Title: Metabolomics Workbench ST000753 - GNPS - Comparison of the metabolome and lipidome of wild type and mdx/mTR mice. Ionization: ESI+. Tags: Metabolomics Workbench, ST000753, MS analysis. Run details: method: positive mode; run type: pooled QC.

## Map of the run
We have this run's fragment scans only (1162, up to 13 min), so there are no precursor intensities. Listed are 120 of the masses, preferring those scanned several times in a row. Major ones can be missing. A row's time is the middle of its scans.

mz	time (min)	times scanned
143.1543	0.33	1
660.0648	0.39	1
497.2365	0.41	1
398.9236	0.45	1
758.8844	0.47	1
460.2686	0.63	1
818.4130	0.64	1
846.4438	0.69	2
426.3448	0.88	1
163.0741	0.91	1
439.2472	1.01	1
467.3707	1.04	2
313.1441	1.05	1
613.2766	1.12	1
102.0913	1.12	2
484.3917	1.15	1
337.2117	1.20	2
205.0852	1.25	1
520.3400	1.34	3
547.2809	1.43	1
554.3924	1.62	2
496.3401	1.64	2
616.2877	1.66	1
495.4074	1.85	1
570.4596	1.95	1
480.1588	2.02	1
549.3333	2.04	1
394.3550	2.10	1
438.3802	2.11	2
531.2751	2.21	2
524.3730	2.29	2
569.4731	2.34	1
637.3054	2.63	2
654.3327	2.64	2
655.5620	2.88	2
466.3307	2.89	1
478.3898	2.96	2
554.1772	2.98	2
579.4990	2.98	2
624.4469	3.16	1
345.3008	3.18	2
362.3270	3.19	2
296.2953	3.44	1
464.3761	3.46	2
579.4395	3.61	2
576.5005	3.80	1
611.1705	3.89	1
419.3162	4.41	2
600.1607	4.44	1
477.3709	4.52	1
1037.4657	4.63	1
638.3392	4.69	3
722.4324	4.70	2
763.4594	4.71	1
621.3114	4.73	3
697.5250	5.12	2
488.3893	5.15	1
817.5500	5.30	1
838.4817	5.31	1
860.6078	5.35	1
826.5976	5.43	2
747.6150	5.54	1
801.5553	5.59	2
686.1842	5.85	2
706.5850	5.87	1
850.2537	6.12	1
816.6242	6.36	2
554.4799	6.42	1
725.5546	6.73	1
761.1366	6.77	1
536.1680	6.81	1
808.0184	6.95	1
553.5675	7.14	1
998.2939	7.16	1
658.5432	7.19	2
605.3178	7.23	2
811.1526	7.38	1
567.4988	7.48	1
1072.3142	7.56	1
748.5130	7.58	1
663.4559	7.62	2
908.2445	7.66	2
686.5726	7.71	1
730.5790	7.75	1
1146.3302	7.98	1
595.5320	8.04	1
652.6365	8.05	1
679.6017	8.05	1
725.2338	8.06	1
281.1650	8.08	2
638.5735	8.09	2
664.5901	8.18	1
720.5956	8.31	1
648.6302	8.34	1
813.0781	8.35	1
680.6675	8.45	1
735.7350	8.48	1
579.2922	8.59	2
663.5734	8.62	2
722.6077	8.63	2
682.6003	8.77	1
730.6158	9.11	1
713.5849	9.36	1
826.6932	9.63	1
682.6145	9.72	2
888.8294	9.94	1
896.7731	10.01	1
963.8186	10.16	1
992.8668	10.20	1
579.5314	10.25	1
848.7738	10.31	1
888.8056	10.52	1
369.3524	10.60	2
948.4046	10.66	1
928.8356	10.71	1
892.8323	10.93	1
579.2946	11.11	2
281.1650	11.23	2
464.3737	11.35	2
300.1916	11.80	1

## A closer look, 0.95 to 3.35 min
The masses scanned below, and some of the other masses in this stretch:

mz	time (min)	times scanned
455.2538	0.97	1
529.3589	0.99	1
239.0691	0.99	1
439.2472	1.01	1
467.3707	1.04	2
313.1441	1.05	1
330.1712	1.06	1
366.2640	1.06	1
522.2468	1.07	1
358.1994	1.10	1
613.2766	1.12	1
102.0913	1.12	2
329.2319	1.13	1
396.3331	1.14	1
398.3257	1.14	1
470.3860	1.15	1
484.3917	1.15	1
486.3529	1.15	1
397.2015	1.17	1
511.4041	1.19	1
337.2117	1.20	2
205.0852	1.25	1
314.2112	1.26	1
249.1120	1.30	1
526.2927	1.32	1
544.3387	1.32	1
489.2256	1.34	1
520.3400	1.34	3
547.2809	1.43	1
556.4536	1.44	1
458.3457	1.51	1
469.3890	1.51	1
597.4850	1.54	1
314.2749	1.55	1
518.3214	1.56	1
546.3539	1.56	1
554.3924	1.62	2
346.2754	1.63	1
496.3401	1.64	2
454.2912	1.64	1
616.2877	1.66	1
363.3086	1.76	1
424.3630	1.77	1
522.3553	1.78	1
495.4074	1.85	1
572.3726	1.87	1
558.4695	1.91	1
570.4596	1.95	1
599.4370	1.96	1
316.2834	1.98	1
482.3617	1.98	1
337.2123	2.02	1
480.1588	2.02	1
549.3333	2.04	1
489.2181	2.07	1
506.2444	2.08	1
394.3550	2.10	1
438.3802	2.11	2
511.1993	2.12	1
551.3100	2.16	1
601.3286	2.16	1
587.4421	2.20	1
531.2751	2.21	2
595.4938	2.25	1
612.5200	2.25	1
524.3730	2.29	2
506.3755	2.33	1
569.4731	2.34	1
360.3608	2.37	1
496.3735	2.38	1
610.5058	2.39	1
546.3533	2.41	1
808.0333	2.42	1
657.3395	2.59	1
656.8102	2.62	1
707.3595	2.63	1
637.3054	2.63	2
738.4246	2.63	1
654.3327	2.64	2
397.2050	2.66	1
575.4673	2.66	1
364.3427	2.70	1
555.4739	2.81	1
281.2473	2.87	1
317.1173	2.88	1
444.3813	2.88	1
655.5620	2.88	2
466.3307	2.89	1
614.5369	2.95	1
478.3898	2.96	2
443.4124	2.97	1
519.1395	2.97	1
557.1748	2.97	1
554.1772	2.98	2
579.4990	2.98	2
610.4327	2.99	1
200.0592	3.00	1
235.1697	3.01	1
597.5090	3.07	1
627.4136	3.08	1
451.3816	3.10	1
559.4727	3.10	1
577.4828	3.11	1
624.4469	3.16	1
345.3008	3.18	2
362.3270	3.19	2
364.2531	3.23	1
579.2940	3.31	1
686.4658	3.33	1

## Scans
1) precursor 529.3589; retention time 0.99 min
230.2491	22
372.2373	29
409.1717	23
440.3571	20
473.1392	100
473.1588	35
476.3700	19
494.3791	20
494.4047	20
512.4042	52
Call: Unknown.

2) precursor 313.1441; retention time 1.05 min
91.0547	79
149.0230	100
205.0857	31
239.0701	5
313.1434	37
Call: Ion formula C19H21O4+; adduct and structure open.
Assigned peaks:
  91.0547 C7H7+
  149.0230 C8H5O3+
  205.0857 C12H13O3+
  239.0701 C15H11O3+ (loss of C4H10O)
  313.1434 C19H21O4+ (precursor)

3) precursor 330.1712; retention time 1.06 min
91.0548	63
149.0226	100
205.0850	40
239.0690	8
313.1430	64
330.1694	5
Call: Ion formula C19H24NO4+; adduct and structure open. Likely class: Benzene and substituted derivatives.
Assigned peaks:
  91.0548 C7H7+
  149.0226 C8H5O3+
  205.0850 C12H13O3+
  313.1430 C19H21O4+ (loss of NH3)
  330.1694 C19H24NO4+ (precursor)

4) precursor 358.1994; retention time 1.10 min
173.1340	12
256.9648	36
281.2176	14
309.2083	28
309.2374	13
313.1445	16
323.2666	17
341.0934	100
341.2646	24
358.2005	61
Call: No confident match or formula.

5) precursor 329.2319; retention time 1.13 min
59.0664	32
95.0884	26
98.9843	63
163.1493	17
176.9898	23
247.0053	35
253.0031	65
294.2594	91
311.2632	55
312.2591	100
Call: Unknown.

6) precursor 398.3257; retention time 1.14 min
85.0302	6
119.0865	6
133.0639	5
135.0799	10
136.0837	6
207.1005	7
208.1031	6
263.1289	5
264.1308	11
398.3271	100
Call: Unknown.

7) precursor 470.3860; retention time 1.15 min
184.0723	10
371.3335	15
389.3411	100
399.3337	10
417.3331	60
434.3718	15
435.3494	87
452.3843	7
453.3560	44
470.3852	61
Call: Ion formula C27H52NO5+; adduct and structure open.
Assigned peaks:
  389.3411 C26H45O2+
  435.3494 C27H47O4+ (loss of H2O + NH3)
  453.3560 C27H49O5+ (loss of NH3)
  470.3852 C27H52NO5+ (precursor)

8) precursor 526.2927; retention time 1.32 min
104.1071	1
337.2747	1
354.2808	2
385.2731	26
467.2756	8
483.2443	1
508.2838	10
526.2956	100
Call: [M+H]+ of LPE 22:6, C27H44NO7P (rule-based lipid annotation). Double-bond position and branching are not determined.
Assigned peaks:
  337.2747 C21H37O3+
  354.2808 C24H36NO+
  385.2731 C25H37O3+
  508.2838 C27H43NO6P+ (loss of H2O)
  526.2956 C27H45NO7P+ (precursor)

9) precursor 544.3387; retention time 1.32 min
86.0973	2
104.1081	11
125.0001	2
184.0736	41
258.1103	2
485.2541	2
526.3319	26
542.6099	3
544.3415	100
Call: LPC 20:4, C28H50NO7P, [M+H]+; lysophosphatidylcholine by its class-specific fragments.
Assigned peaks:
  86.0973 C5H12N+
  125.0001 C2H6O4P+
  184.0736 C5H15NO4P+
  526.3319 C28H49NO6P+ (loss of H2O)
  544.3415 C28H51NO7P+ (precursor)

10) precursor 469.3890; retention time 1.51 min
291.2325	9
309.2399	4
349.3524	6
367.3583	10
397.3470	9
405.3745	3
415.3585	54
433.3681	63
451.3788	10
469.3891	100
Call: C28H53O5+; most likely C28H52O5 as [M+H]+. No structure assigned.
Assigned peaks:
  367.3583 C24H47O2+
  397.3470 C28H45O+
  405.3745 C27H49O2+ (loss of CH2O2 + H2O)
  415.3585 C28H47O2+ (loss of 3 H2O)
  433.3681 C28H49O3+ (loss of 2 H2O)
  451.3788 C28H51O4+ (loss of H2O)
  469.3891 C28H53O5+ (precursor)

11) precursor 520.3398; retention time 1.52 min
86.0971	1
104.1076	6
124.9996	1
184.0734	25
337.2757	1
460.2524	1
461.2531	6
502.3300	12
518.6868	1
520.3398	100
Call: A weak lead: LPC 18:2, C26H50NO7P, [M+H]+.
Assigned peaks:
  86.0971 C5H12N+
  104.1076 C5H14NO+
  124.9996 C2H6O4P+
  184.0734 C5H15NO4P+
  337.2757 C21H37O3+
  502.3300 C26H49NO6P+ (loss of H2O)
  520.3398 C26H51NO7P+ (precursor)

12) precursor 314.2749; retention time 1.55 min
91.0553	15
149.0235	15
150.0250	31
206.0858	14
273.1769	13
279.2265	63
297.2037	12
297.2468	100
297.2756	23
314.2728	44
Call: Mass differences fit NH3 to 297.2468.

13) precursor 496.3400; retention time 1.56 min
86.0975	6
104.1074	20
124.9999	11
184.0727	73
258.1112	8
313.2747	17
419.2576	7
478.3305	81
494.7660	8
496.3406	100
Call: LPC 16:0, C24H50NO7P, [M+H]+; lysophosphatidylcholine by its class-specific fragments. The spectrum gives chain length, not branching or attachment site.
Assigned peaks:
  104.1074 C5H14NO+
  124.9999 C2H6O4P+
  184.0727 C5H15NO4P+
  313.2747 C19H37O3+
  419.2576 C21H40O6P+
  478.3305 C24H49NO6P+ (loss of H2O)
  496.3406 C24H51NO7P+ (precursor)

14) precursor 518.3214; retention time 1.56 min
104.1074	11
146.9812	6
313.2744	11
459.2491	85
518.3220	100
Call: Appears at about the same time as scan 13, and the two masses fit one molecule, C24H50NO7P, as [M+H]+ there and [M+Na]+ here. LPC 16:0, C24H50NO7P, [M+Na]+ (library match).
Assigned peaks:
  104.1074 C5H14NO+
  146.9812 C2H5NaO4P+
  313.2744 C19H37O3+
  459.2491 C21H41NaO7P+ (loss of C3H9N)
  518.3220 C24H50NNaO7P+ (precursor)

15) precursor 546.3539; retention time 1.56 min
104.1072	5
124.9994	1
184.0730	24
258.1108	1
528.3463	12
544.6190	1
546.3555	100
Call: Level 3: LPC 20:3 | C28H52NO7P | [M+H]+.
Assigned peaks:
  104.1072 C5H14NO+
  184.0730 C5H15NO4P+
  528.3463 C28H51NO6P+ (loss of H2O)
  546.3555 C28H53NO7P+ (precursor)

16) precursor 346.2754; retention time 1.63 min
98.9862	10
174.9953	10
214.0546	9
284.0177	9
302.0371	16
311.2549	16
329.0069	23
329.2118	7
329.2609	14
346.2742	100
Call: Ion formula probably C22H36NO2+.

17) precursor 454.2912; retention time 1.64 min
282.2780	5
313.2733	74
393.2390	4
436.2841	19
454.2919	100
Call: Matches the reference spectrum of LPE 16:0: C21H44NO7P, ion [M+H]+.
Assigned peaks:
  282.2780 C18H36NO+
  313.2733 C19H37O3+
  393.2390 C19H38O6P+ (loss of C2H7NO)
  436.2841 C21H43NO6P+ (loss of H2O)
  454.2919 C21H45NO7P+ (precursor)

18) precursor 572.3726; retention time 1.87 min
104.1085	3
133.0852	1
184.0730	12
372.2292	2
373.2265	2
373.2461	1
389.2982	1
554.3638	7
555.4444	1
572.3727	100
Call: Level 3: LPC 22:4 | C30H54NO7P | [M+H]+.
Assigned peaks:
  184.0730 C5H15NO4P+
  372.2292 C19H35NO4P+
  572.3727 C30H55NO7P+ (precursor)

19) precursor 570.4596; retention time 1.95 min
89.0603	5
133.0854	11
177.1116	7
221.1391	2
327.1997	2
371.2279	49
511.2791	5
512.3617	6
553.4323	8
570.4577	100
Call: C29H64NO9+; most likely C29H60O9 as [M+NH4]+. No structure assigned.
Chance of each structure for C29H60O9 [M+NH4]+:
  CCCCCCCCCCCC(C)OCCOCCOCCOCCOCCOCCOCCOCCO 0.23
  CCCCCCCCCCCCCOCCOCCOCCOCCOCCOCCOCCOCCO 0.06
  CCCCCCC(CCCCCC)OCCOCCOCCOCCOCCOCCOCCOCCO (in silico) 0.03
  not listed 0.68
Assigned peaks:
  89.0603 C4H9O2+
  133.0854 C6H13O3+
  177.1116 C8H17O4+
  221.1391 C10H21O5+
  371.2279 C16H35O9+
  553.4323 C29H61O9+ (loss of NH3)
  570.4577 C29H64NO9+ (precursor)

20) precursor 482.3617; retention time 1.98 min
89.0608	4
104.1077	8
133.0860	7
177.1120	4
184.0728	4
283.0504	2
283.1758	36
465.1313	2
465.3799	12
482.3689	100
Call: By mass alone: 133.0860 C6H13O3+, 104.1077 C5H14NO+. Possible markers: 133.0860 (polyethylene glycol unit), 104.1077 (choline).

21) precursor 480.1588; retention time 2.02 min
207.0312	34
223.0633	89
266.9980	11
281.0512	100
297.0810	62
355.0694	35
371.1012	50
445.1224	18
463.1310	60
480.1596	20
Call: Mass differences fit NH3 to 463.1310, H2O + NH3 to 445.1224.

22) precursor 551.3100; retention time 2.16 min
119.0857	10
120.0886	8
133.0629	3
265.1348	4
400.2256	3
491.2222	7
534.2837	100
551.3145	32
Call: Candidate ion formulas, none certain: C30H44N2NaO6+ 0.18; C33H41F2N2O3+ 0.14. Mass differences fit NH3 to 534.2837. By mass alone: 119.0857 C9H11+.

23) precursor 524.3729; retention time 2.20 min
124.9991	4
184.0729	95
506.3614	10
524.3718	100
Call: Ion formula C26H55NO7P+; adduct and structure open. Likely class: Glycerophospholipids.
Assigned peaks:
  184.0729 C5H15NO4P+
  506.3614 C26H53NO6P+ (loss of H2O)
  524.3718 C26H55NO7P+ (precursor)

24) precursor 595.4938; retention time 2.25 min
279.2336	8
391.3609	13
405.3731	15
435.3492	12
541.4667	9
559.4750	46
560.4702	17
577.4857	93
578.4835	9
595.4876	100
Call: Ion formula C36H67O6+; adduct and structure open. Another ion of the same compound would help confirm this.
Assigned peaks:
  405.3731 C27H49O2+
  435.3492 C27H47O4+
  559.4750 C36H63O4+ (loss of 2 H2O)
  577.4857 C36H65O5+ (loss of H2O)
  595.4876 C36H67O6+ (precursor)

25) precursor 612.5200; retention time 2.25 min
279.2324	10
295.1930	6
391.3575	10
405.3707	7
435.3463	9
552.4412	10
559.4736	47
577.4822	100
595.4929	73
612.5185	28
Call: C36H70NO6+; most likely C36H66O6 as [M+NH4]+. No structure assigned.
Assigned peaks:
  279.2324 C18H31O2+
  391.3575 C26H47O2+
  405.3707 C27H49O2+
  559.4736 C36H63O4+ (loss of 2 H2O + NH3)
  577.4822 C36H65O5+ (loss of H2O + NH3)
  595.4929 C36H67O6+ (loss of NH3)
  612.5185 C36H70NO6+ (precursor)

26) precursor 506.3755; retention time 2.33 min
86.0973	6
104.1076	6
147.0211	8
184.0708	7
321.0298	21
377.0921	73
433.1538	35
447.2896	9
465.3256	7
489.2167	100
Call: By mass alone: 104.1076 C5H14NO+, 86.0973 C5H12N+.

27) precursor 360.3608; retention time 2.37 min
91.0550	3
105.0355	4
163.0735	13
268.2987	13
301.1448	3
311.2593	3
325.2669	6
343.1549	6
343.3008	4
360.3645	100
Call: Ion formula C25H46N+; adduct and structure open.

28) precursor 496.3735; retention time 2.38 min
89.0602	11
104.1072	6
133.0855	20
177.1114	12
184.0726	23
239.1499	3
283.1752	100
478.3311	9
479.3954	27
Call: By mass alone: 104.1072 C5H14NO+, 89.0602 C4H9O2+.

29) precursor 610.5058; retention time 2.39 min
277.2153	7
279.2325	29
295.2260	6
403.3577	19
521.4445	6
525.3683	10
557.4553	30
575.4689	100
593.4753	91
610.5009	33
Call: C36H68NO6+; most likely C36H64O6 as [M+NH4]+. No structure assigned.
Assigned peaks:
  277.2153 C18H29O2+
  279.2325 C18H31O2+
  295.2260 C18H31O3+
  403.3577 C27H47O2+
  557.4553 C36H61O4+ (loss of 2 H2O + NH3)
  575.4689 C36H63O5+ (loss of H2O + NH3)
  593.4753 C36H65O6+ (loss of NH3)
  610.5009 C36H68NO6+ (precursor)

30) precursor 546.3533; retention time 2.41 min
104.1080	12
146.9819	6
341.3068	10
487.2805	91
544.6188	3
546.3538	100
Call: [M+Na]+ of LPC 18:0, C26H54NO7P; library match, given at the level the spectrum supports.
Assigned peaks:
  104.1080 C5H14NO+
  146.9819 C2H5NaO4P+
  341.3068 C21H41O3+
  487.2805 C23H45NaO7P+ (loss of C3H9N)
  546.3538 C26H54NNaO7P+ (precursor)

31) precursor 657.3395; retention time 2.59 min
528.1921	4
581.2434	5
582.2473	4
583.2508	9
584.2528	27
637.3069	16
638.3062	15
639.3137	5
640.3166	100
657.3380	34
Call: Candidate ion formulas, none certain: C39H44F3N4O2+ 0.09.

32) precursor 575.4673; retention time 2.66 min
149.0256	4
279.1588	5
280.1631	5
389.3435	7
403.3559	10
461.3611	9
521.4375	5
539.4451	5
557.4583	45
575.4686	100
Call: Ion formula C36H63O5+; adduct and structure open. Another ion of the same compound would help confirm this.
Assigned peaks:
  279.1588 C16H23O4+
  389.3435 C26H45O2+
  403.3559 C27H47O2+
  461.3611 C29H49O4+
  521.4375 C36H57O2+ (loss of 3 H2O)
  539.4451 C36H59O3+ (loss of 2 H2O)
  557.4583 C36H61O4+ (loss of H2O)
  575.4686 C36H63O5+ (precursor)

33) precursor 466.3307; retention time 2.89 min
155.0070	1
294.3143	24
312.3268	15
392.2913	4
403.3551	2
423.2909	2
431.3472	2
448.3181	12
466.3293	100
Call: C23H49NO6P+; most likely C23H48NO6P as [M+H]+. No structure assigned. Likely class: Glycerophospholipids.
Assigned peaks:
  294.3143 C20H40N+
  312.3268 C20H42NO+
  392.2913 C20H43NO4P+ (loss of C3H6O2)
  448.3181 C23H47NO5P+ (loss of H2O)
  466.3293 C23H49NO6P+ (precursor)

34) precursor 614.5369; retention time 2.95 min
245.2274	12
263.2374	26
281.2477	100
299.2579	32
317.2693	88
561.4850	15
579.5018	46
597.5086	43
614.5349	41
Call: C36H72NO6+; most likely C36H68O6 as [M+NH4]+. No structure assigned.
Assigned peaks:
  245.2274 C18H29+
  263.2374 C18H31O+
  281.2477 C18H33O2+
  299.2579 C18H35O3+
  317.2693 C18H37O4+
  561.4850 C36H65O4+ (loss of 2 H2O + NH3)
  597.5086 C36H69O6+ (loss of NH3)
  614.5349 C36H72NO6+ (precursor)

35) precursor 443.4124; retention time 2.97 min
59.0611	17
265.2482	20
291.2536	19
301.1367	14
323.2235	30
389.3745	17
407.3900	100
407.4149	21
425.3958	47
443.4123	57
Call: Mass differences fit 2 H2O to 407.3900. By mass alone: 59.0611 C2H7N2+.

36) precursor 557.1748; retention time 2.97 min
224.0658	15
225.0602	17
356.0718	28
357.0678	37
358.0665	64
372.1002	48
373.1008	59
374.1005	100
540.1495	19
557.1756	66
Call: Candidate ion formulas, none certain: C23H33N4O8S2+ 0.25.

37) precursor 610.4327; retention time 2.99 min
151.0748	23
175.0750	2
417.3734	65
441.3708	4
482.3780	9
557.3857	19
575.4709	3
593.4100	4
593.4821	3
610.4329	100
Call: C34H60NO8+; most likely C34H56O8 as [M+NH4]+. No structure assigned. Likely class: Prenol lipids.
Chance of each structure for C34H56O8 [M+NH4]+:
  Cc1c(OC2OC(C(=O)O)C(O)C(O)C2O)cc2c(c1C)OC(C)(CCCC(C)CCCC(C)CCCC(C)C)CC2 (in silico) 0.19
  not listed 0.81
Assigned peaks:
  151.0748 C9H11O2+
  417.3734 C28H49O2+
  441.3708 C30H49O2+
  482.3780 C32H50O3+•
  557.3857 C34H53O6+ (loss of 2 H2O + NH3)
  610.4329 C34H60NO8+ (precursor)

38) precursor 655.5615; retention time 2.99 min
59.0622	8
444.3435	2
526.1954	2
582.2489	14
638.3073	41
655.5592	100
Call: Ion formula probably C38H75N2O6+. Another ion of the same compound would help confirm this.

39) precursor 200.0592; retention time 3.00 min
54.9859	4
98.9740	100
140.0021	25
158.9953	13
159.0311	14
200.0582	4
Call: Reads as calcium adduct ion (CaC7H14NO3+).

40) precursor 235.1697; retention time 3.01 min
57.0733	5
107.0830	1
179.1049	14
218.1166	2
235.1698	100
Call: Ion formula probably C15H23O2+. This scan alone may not settle the call.

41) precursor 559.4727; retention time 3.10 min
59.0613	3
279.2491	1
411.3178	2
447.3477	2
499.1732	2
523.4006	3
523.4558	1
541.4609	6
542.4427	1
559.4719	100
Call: Ion formula probably C36H63O4+.

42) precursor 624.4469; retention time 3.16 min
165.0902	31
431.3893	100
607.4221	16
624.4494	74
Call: C35H62NO8+; most likely C35H58O8 as [M+NH4]+. No structure assigned. Likely class: Prenol lipids.
Chance of each structure for C35H58O8 [M+NH4]+:
  Cc1c(C)c2c(c(C)c1OC1OC(C(=O)O)C(O)C(O)C1O)CCC(C)(CCCC(C)CCCC(C)CCCC(C)C)O2 (in silico) 0.23
  not listed 0.77
Assigned peaks:
  165.0902 C10H13O2+
  431.3893 C29H51O2+
  607.4221 C35H59O8+ (loss of NH3)
  624.4494 C35H62NO8+ (precursor)

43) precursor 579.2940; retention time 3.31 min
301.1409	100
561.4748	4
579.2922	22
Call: Ion formula C32H44NaO8+; adduct and structure open.
Assigned peaks:
  301.1409 C16H22NaO4+
  579.2922 C32H44NaO8+ (precursor)

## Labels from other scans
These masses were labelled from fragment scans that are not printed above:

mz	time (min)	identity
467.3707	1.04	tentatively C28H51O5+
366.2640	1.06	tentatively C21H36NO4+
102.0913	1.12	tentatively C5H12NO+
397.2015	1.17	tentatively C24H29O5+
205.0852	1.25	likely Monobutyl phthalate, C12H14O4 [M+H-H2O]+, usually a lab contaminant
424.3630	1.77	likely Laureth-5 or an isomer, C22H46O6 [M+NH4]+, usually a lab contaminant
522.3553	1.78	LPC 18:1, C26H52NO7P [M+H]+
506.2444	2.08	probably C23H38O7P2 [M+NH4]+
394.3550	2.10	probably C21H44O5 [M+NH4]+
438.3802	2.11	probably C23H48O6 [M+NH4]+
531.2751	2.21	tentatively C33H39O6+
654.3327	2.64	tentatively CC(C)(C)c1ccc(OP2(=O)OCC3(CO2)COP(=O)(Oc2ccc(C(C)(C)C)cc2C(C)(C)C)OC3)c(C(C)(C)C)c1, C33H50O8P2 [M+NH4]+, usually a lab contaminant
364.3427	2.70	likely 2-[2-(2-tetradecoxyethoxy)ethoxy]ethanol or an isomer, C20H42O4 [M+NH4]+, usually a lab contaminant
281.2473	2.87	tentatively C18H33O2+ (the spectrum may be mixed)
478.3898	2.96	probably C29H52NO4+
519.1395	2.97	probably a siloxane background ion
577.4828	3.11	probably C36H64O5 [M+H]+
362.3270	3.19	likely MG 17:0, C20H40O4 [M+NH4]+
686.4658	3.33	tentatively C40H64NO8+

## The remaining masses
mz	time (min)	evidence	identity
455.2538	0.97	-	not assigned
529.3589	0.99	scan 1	not assigned
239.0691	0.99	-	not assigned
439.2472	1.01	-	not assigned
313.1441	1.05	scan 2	C19H21O4+
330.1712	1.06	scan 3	C19H24NO4+
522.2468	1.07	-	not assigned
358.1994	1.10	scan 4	not assigned
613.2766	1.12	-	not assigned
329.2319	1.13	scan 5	not assigned
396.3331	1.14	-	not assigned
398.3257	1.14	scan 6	not assigned
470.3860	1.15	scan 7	C27H52NO5+
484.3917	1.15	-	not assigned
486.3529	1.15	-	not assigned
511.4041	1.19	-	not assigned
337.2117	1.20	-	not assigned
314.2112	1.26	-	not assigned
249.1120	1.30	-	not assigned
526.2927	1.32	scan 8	LPE 22:6, C27H44NO7P [M+H]+
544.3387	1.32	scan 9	LPC 20:4, C28H50NO7P [M+H]+
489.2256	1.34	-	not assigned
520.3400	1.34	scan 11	tentatively LPC 18:2, C26H50NO7P [M+H]+
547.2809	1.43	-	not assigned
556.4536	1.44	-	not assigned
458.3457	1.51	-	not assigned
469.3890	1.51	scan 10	probably C28H52O5 [M+H]+
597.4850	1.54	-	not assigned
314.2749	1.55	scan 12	not assigned
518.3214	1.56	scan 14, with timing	probably [M+Na]+ of the molecule that gives 496.3401 (LPC 16:0)
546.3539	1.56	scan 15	LPC 20:3, C28H52NO7P [M+H]+
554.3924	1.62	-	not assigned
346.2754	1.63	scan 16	tentatively C22H36NO2+
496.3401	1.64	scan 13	LPC 16:0, C24H50NO7P [M+H]+
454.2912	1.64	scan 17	putatively LPE 16:0, C21H44NO7P [M+H]+
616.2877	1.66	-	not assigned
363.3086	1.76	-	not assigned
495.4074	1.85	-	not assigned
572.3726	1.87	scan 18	LPC 22:4, C30H54NO7P [M+H]+
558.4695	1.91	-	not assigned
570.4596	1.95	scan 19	probably C29H60O9 [M+NH4]+
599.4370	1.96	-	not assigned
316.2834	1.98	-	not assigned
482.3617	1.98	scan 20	not assigned
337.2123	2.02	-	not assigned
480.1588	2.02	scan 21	not assigned
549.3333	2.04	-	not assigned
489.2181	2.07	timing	probably [M+H]+ of the molecule that gives 506.2444 (C23H38O7P2)
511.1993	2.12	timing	probably [M+Na]+ of the molecule that gives 506.2444 (C23H38O7P2)
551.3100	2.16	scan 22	not assigned
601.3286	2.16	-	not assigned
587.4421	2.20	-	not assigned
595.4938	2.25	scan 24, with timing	probably [M+H]+ of the molecule that gives 612.5200 (C36H66O6)
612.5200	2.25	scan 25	probably C36H66O6 [M+NH4]+
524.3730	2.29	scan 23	C26H55NO7P+
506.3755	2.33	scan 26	not assigned
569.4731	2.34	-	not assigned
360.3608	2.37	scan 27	probably C25H46N+
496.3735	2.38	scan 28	not assigned
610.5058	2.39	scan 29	probably C36H64O6 [M+NH4]+
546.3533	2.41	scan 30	putatively LPC 18:0, C26H54NO7P [M+Na]+
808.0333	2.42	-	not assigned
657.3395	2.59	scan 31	not assigned
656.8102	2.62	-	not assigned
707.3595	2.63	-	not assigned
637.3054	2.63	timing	probably [M+H]+ of the molecule that gives 654.3327 (C33H50O8P2), usually a lab contaminant
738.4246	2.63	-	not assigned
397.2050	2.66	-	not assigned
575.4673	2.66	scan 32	probably C36H63O5+
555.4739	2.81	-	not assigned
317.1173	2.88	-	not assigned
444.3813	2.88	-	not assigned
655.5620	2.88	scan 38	tentatively C38H75N2O6+
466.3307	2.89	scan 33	probably C23H48NO6P [M+H]+
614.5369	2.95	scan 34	probably C36H68O6 [M+NH4]+
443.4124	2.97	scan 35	not assigned
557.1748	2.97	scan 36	not assigned
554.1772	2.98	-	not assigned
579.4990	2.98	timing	probably [M+H-H2O]+ of the molecule that gives 614.5369 (C36H68O6)
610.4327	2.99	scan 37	probably C34H56O8 [M+NH4]+
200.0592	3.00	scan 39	probably a calcium adduct ion
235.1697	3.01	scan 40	tentatively C15H23O2+
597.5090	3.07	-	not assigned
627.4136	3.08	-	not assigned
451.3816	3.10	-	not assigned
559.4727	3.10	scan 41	tentatively C36H63O4+
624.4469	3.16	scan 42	probably C35H58O8 [M+NH4]+
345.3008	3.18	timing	probably [M+H]+ of the molecule that gives 362.3270 (likely MG 17:0)
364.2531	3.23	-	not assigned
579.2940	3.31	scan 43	C32H44NaO8+

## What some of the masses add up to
- At 1.64 min, 2 masses probably come from one molecule, LPC 16:0 (C24H50NO7P): 496.3401 [M+H]+ and 518.3214 [M+Na]+.
- At 2.08 min, 3 masses probably come from one molecule, C23H38O7P2: 506.2444 [M+NH4]+, 489.2181 [M+H]+ and 511.1993 [M+Na]+.
- At 2.25 min, 2 masses probably come from one molecule, C36H66O6: 612.5200 [M+NH4]+ and 595.4938 [M+H]+.
- At 2.64 min, 2 masses probably come from one molecule, tentatively CC(C)(C)c1ccc(OP2(=O)OCC3(CO2)COP(=O)(Oc2ccc(C(C)(C)C)cc2C(C)(C)C)OC3)c(C(C)(C)C)c1 (C33H50O8P2), usually a lab contaminant: 654.3327 [M+NH4]+ and 637.3054 [M+H]+.
- At 2.95 min, 2 masses probably come from one molecule, C36H68O6: 614.5369 [M+NH4]+ and 579.4990 [M+H-H2O]+.
- At 3.19 min, 2 masses probably come from one molecule, likely MG 17:0 (C20H40O4): 362.3270 [M+NH4]+ and 345.3008 [M+H]+.